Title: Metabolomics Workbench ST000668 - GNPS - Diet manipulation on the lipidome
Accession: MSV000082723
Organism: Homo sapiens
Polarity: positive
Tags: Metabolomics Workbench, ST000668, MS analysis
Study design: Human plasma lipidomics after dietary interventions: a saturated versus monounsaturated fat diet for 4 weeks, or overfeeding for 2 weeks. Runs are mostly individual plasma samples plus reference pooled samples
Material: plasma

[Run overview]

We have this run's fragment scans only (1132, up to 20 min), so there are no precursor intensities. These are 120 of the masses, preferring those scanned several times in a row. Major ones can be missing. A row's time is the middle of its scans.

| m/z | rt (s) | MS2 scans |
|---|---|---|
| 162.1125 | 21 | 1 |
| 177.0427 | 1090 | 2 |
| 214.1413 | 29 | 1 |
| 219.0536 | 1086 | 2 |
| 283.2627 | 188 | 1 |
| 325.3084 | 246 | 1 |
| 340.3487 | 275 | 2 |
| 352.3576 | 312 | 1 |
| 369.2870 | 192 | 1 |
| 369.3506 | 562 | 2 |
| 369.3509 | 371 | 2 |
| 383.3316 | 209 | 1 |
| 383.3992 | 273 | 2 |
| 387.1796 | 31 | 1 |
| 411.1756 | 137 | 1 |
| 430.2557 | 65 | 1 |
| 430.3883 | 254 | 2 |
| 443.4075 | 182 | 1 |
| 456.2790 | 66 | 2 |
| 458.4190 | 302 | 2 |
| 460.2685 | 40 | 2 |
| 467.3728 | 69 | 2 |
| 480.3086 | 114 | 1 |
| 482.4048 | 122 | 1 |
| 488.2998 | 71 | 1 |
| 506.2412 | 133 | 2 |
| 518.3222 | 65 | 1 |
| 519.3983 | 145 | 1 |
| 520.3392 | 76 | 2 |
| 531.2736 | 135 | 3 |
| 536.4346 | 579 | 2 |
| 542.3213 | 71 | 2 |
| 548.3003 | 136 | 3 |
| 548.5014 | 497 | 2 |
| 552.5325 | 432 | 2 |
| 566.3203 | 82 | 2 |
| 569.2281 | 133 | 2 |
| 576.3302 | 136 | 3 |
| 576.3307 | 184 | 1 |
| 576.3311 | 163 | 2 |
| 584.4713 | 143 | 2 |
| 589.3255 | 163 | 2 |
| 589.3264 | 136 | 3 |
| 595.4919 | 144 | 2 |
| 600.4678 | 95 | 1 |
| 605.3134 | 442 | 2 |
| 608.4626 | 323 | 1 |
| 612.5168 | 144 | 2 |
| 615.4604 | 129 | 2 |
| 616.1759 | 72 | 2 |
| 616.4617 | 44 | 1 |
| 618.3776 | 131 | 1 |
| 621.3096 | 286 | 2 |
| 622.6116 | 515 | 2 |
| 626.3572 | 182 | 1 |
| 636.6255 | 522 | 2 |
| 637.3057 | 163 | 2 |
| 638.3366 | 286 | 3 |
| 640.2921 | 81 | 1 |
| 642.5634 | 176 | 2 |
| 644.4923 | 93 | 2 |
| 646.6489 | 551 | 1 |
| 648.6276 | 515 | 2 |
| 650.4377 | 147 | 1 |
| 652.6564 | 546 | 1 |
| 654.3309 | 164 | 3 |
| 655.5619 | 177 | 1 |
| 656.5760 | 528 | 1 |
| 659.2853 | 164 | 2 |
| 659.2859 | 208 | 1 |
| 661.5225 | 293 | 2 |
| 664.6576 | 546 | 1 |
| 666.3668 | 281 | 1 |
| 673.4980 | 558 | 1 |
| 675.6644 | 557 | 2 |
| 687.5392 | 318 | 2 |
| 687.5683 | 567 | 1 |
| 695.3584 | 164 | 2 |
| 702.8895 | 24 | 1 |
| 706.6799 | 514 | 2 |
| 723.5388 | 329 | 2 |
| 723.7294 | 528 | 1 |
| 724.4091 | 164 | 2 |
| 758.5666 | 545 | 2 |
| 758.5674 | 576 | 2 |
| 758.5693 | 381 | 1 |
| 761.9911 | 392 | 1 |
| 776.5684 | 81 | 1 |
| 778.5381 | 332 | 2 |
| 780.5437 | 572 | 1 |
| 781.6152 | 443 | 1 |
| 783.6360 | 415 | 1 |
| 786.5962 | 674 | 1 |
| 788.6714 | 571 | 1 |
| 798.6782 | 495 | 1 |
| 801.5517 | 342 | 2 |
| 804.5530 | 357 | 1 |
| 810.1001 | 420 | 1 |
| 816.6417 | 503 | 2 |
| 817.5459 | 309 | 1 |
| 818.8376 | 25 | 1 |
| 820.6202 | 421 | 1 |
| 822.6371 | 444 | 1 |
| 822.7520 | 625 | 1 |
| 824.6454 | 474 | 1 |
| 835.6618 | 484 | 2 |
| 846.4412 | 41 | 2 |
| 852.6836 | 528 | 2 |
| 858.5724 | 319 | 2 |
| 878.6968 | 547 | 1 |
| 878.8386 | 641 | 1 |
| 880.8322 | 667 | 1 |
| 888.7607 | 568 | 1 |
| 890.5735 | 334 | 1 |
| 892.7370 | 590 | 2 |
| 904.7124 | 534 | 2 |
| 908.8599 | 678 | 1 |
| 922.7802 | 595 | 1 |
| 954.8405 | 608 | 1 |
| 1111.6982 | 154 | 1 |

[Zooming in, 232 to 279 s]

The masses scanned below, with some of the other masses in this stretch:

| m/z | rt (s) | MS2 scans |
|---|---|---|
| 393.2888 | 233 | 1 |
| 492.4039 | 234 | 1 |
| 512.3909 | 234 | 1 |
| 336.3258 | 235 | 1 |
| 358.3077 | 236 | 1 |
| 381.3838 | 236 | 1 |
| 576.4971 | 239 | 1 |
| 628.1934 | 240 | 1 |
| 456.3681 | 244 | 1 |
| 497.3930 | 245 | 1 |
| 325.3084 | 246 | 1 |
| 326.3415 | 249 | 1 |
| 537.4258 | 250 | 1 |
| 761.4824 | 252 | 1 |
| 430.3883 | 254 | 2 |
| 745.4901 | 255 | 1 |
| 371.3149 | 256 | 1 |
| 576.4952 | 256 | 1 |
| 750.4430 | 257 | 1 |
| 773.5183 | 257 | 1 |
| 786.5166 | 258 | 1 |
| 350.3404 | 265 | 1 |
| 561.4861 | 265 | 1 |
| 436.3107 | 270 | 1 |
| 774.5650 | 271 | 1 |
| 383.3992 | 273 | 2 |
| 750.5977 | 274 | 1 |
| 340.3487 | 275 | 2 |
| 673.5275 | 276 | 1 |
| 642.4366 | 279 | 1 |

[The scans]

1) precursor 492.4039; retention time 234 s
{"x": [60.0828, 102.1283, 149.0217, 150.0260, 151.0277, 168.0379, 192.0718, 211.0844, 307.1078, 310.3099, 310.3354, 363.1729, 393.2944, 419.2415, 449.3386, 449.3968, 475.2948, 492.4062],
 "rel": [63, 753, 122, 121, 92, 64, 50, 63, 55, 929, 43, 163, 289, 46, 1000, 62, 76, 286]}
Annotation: Best ion formula, uncertain: C30H54NO4+. The call may need more than this one scan.

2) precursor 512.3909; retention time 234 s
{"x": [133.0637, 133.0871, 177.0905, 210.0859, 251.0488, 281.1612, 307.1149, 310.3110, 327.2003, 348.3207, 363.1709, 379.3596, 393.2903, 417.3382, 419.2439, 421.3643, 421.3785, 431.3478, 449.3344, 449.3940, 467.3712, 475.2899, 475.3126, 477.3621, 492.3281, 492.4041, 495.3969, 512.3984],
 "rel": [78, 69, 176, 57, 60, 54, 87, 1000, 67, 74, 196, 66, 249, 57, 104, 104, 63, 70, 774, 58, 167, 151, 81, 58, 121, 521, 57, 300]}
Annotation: Best ion formula, uncertain: C29H54NO6+. This scan alone may not settle the call.

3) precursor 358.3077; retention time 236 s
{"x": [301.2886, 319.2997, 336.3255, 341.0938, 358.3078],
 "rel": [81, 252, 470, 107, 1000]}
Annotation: Ion formula C22H41NNaO+; adduct and structure open. Another ion of the same compound would help confirm this.

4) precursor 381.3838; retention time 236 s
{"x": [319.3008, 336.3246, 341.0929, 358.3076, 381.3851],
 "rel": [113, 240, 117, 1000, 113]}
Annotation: Ion formula C24H49N2O+; adduct and structure open. This scan alone may not settle the call. Some main peaks are unassigned, so the spectrum may be mixed.

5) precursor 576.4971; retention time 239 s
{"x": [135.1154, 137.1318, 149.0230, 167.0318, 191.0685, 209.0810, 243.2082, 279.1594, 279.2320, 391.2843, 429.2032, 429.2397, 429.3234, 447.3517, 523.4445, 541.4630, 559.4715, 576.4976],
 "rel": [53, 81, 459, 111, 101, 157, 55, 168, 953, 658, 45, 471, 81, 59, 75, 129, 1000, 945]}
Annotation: C36H66NO4+; most likely C36H62O4 as [M+NH4]+. No structure assigned. Confidence 0.89.
Peak formulas, by exact mass:
- 576.4976 precursor
- 559.4715 C36H63O4+ (loss of NH3)
- 541.4630 C36H61O3+ (loss of H2O + NH3)
- 391.2843 C24H39O4+ (loss of C12H27N)
- 279.2320 C18H31O2+
- 279.1594 C16H23O4+
- 209.0810 C11H13O4+
- 149.0230 C8H5O3+
- 137.1318 C10H17+

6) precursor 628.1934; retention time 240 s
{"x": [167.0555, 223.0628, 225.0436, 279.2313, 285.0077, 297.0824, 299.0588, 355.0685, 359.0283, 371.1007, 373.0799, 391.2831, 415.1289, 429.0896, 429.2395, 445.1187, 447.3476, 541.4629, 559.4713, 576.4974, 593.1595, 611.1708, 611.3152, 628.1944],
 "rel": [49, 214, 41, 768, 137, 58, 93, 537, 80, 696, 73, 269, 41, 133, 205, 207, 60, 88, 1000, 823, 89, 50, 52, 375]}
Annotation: Likely siloxane background ion. This scan alone may not settle the call. Confidence 0.93.

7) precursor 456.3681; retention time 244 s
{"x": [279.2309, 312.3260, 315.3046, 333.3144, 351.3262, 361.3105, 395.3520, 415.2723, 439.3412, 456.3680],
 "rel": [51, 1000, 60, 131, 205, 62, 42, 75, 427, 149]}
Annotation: Best ion formula, uncertain: C26H50NO5+. Confidence 0.85.
Peak formulas, by exact mass:
- 456.3680 precursor
- 439.3412 C26H47O5+ (loss of NH3)
- 395.3520 C25H47O3+ (loss of CH3NO2)
- 361.3105 C24H41O2+
- 351.3262 C23H43O2+ (loss of C3H7NO3)
- 333.3144 C23H41O+ (loss of C3H9NO4)
- 315.3046 C23H39+
- 312.3260 C20H42NO+ (loss of C6H8O4)
- 279.2309 C18H31O2+ (loss of C8H19NO3)

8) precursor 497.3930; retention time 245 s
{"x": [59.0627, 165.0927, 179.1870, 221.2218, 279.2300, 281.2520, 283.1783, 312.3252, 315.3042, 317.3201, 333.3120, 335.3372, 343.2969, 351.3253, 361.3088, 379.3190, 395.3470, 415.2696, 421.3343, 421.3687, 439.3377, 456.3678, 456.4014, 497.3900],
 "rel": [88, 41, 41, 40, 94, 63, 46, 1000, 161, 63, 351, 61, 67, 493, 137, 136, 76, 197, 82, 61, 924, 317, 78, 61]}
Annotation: Best ion formula, uncertain: C28H53N2O5+. Another ion of the same compound would help confirm this. Confidence 0.83.
Peak formulas, by exact mass:
- 497.3900 precursor
- 456.3678 C26H50NO5+ (loss of C2H3N)
- 421.3687 C27H49O3+ (loss of CH4N2O2)
- 361.3088 C24H41O2+ (loss of C4H12N2O3)
- 351.3253 C23H43O2+ (loss of C5H10N2O3)
- 343.2969 C19H39N2O3+ (loss of C9H14O2)
- 333.3120 C18H41N2O3+ (loss of C10H12O2)
- 317.3201 C23H41+ (loss of C5H12N2O5)
- 315.3042 C23H39+ (loss of C5H14N2O5)
- 312.3252 C20H42NO+ (loss of C8H11NO4)
- 279.2300 C18H31O2+

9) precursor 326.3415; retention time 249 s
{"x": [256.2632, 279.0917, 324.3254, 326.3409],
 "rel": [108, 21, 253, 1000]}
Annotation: C21H44NO+; most likely C21H43NO as [M+H]+. No structure assigned.

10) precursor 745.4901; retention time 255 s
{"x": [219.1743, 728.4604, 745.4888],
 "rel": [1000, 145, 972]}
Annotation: [M+NH4]+ of C44H61N3O6; best candidate, uncertain: CC(C)(C)c1cc(Cn2c(=O)n(Cc3cc(C(C)(C)C)c(O)c(C(C)(C)C)c3)c(=O)n(Cc3cc(C(C)(C)C)c(O)c(C(C)(C)C)c3)c2=O)ccc1O. Confidence 0.67. Likely class: Benzene and substituted derivatives.
Peak formulas, by exact mass:
- 745.4888 precursor
- 728.4604 C44H62N3O6+ (loss of NH3)
- 219.1743 C15H23O+
Chance of each structure for C44H61N3O6 [M+NH4]+:
- 0.67 CC(C)(C)c1cc(Cn2c(=O)n(Cc3cc(C(C)(C)C)c(O)c(C(C)(C)C)c3)c(=O)n(Cc3cc(C(C)(C)C)c(O)c(C(C)(C)C)c3)c2=O)ccc1O
- 0.33 other

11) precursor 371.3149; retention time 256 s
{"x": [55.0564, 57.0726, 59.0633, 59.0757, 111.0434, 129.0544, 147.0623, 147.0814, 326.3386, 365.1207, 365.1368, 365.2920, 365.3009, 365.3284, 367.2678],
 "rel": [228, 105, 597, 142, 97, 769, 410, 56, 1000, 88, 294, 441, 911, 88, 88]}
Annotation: Best ion formula, uncertain: C22H43O4+. The call may need more than this one scan. Some main peaks are unassigned, so the spectrum may be mixed.

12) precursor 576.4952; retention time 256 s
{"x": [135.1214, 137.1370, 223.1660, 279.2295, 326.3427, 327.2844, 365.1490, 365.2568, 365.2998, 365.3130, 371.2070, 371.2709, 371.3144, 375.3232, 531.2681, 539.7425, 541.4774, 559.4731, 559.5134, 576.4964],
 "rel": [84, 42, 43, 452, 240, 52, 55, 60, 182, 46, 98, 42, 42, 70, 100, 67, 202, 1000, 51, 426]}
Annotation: Ion formula C36H66NO4+; adduct and structure open. This scan alone may not settle the call. Confidence 0.97.
Peak formulas, by exact mass:
- 576.4964 precursor
- 559.4731 C36H63O4+ (loss of NH3)
- 375.3232 C25H43O2+
- 371.3144 C22H43O4+
- 326.3427 C21H44NO+

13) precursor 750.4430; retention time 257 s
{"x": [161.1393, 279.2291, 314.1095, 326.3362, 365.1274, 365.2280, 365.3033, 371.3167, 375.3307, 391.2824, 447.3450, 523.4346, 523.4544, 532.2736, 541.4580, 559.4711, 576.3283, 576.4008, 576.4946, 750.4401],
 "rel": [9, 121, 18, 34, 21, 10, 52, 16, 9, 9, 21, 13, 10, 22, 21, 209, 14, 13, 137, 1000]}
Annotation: Elutes with scan 10, and together they fit one molecule, C44H61N3O6, as [M+NH4]+ there and [M+Na]+ here. The ion is then C44H61N3NaO6+.

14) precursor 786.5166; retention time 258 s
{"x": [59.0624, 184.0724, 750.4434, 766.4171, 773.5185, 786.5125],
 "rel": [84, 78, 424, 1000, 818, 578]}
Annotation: Best ion formula, uncertain: C46H68N5O6+. Another ion of the same compound would help confirm this. Some main peaks are unassigned, so the spectrum may be mixed.

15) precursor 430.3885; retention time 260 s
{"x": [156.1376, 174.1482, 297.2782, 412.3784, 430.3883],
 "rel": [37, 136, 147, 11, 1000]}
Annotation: C25H52NO4+; most likely C25H51NO4 as [M+H]+. No structure assigned. Confidence 0.98. Likely class: Fatty Acyls.
Peak formulas, by exact mass:
- 430.3883 precursor
- 412.3784 C25H50NO3+ (loss of H2O)
- 297.2782 C19H37O2+ (loss of C6H15NO2)
- 174.1482 C9H20NO2+
- 156.1376 C9H18NO+
Chance of each structure for C25H51NO4 [M+H]+:
- 0.17 CCCCCCCCCCCCCCCC(=O)OC(C)CN(CC(C)O)CC(C)O (in silico)
- 0.83 other

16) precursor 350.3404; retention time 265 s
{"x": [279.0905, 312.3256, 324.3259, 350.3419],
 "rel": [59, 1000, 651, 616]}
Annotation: Formula only (level 4): ion C23H44NO+; adduct uncertain.
Peak formulas, by exact mass:
- 350.3419 precursor
- 324.3259 C21H42NO+ (loss of C2H2)
- 312.3256 C20H42NO+ (loss of C3H2)

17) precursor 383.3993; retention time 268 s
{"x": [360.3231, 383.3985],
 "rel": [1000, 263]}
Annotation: Ion formula C24H51N2O+; adduct and structure open. This scan alone may not settle the call. Some main peaks are unassigned, so the spectrum may be mixed.

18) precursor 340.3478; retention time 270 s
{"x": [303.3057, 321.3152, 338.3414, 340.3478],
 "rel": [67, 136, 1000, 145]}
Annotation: Best ion formula, uncertain: C22H44NO+. What was isolated is the M+2 isotope of that ion. Confidence 0.59.

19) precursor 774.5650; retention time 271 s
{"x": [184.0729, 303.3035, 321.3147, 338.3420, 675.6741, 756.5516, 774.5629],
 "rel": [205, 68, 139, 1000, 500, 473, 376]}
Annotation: Tentatively the lipid PC 34:2;O (C42H80NO9P, [M+H]+). This scan alone may not settle the call. Confidence 0.65.
Peak formulas, by exact mass:
- 774.5629 precursor
- 756.5516 C42H79NO8P+ (loss of H2O)
- 338.3420 C22H44NO+
- 321.3147 C22H41O+
- 303.3035 C22H39+
- 184.0729 C5H15NO4P+

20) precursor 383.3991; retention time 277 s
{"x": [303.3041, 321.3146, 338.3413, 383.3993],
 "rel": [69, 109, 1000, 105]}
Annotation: Best ion formula, uncertain: C24H51N2O+. Confidence 0.83.
Peak formulas, by exact mass:
- 383.3993 precursor
- 338.3413 C22H44NO+ (loss of C2H7N)

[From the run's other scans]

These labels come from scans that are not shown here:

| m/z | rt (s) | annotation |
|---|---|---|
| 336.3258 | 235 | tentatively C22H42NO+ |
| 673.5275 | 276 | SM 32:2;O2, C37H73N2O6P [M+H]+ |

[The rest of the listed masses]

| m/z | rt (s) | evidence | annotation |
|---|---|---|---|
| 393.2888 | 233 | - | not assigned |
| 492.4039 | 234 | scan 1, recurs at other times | tentatively C30H54NO4+ (perhaps background, or a peak's tail) |
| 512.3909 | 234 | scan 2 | tentatively C29H54NO6+ |
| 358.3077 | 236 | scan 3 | probably C22H41NNaO+ |
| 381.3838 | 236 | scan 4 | probably C24H49N2O+ (the spectrum may be mixed) |
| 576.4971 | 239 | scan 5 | probably C36H62O4 [M+NH4]+ |
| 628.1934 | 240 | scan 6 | probably a siloxane background ion |
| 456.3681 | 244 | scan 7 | tentatively C26H50NO5+ |
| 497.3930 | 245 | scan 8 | tentatively C28H53N2O5+ |
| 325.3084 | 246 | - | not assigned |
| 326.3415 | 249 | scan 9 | probably C21H43NO [M+H]+ |
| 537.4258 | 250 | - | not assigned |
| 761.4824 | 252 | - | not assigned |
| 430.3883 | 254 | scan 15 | probably C25H51NO4 [M+H]+ |
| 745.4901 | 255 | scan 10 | tentatively CC(C)(C)c1cc(Cn2c(=O)n(Cc3cc(C(C)(C)C)c(O)c(C(C)(C)C)c3)c(=O)n(Cc3cc(C(C)(C)C)c(O)c(C(C)(C)C)c3)c2=O)ccc1O, C44H61N3O6 [M+NH4]+, usually a lab contaminant |
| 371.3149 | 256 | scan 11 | tentatively C22H43O4+ (the spectrum may be mixed) |
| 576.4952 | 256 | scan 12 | probably C36H66NO4+ |
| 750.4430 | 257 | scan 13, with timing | probably [M+Na]+ of the molecule that gives 745.4901 (C44H61N3O6), usually a lab contaminant |
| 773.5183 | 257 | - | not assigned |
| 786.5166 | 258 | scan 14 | tentatively C46H68N5O6+ (the spectrum may be mixed) |
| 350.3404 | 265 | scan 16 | C23H44NO+ |
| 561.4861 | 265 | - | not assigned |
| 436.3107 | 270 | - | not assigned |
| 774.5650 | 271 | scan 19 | tentatively PC 34:2;O, C42H80NO9P [M+H]+ |
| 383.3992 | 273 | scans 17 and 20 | probably C24H51N2O+ (the spectrum may be mixed) |
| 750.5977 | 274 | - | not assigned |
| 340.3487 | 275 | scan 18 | perhaps an isotope peak of C22H44NO+ |
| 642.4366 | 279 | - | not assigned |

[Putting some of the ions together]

- At 255 s, 2 masses probably come from one molecule, tentatively CC(C)(C)c1cc(Cn2c(=O)n(Cc3cc(C(C)(C)C)c(O)c(C(C)(C)C)c3)c(=O)n(Cc3cc(C(C)(C)C)c(O)c(C(C)(C)C)c3)c2=O)ccc1O (C44H61N3O6), usually a lab contaminant: 745.4901 [M+NH4]+ and 750.4430 [M+Na]+.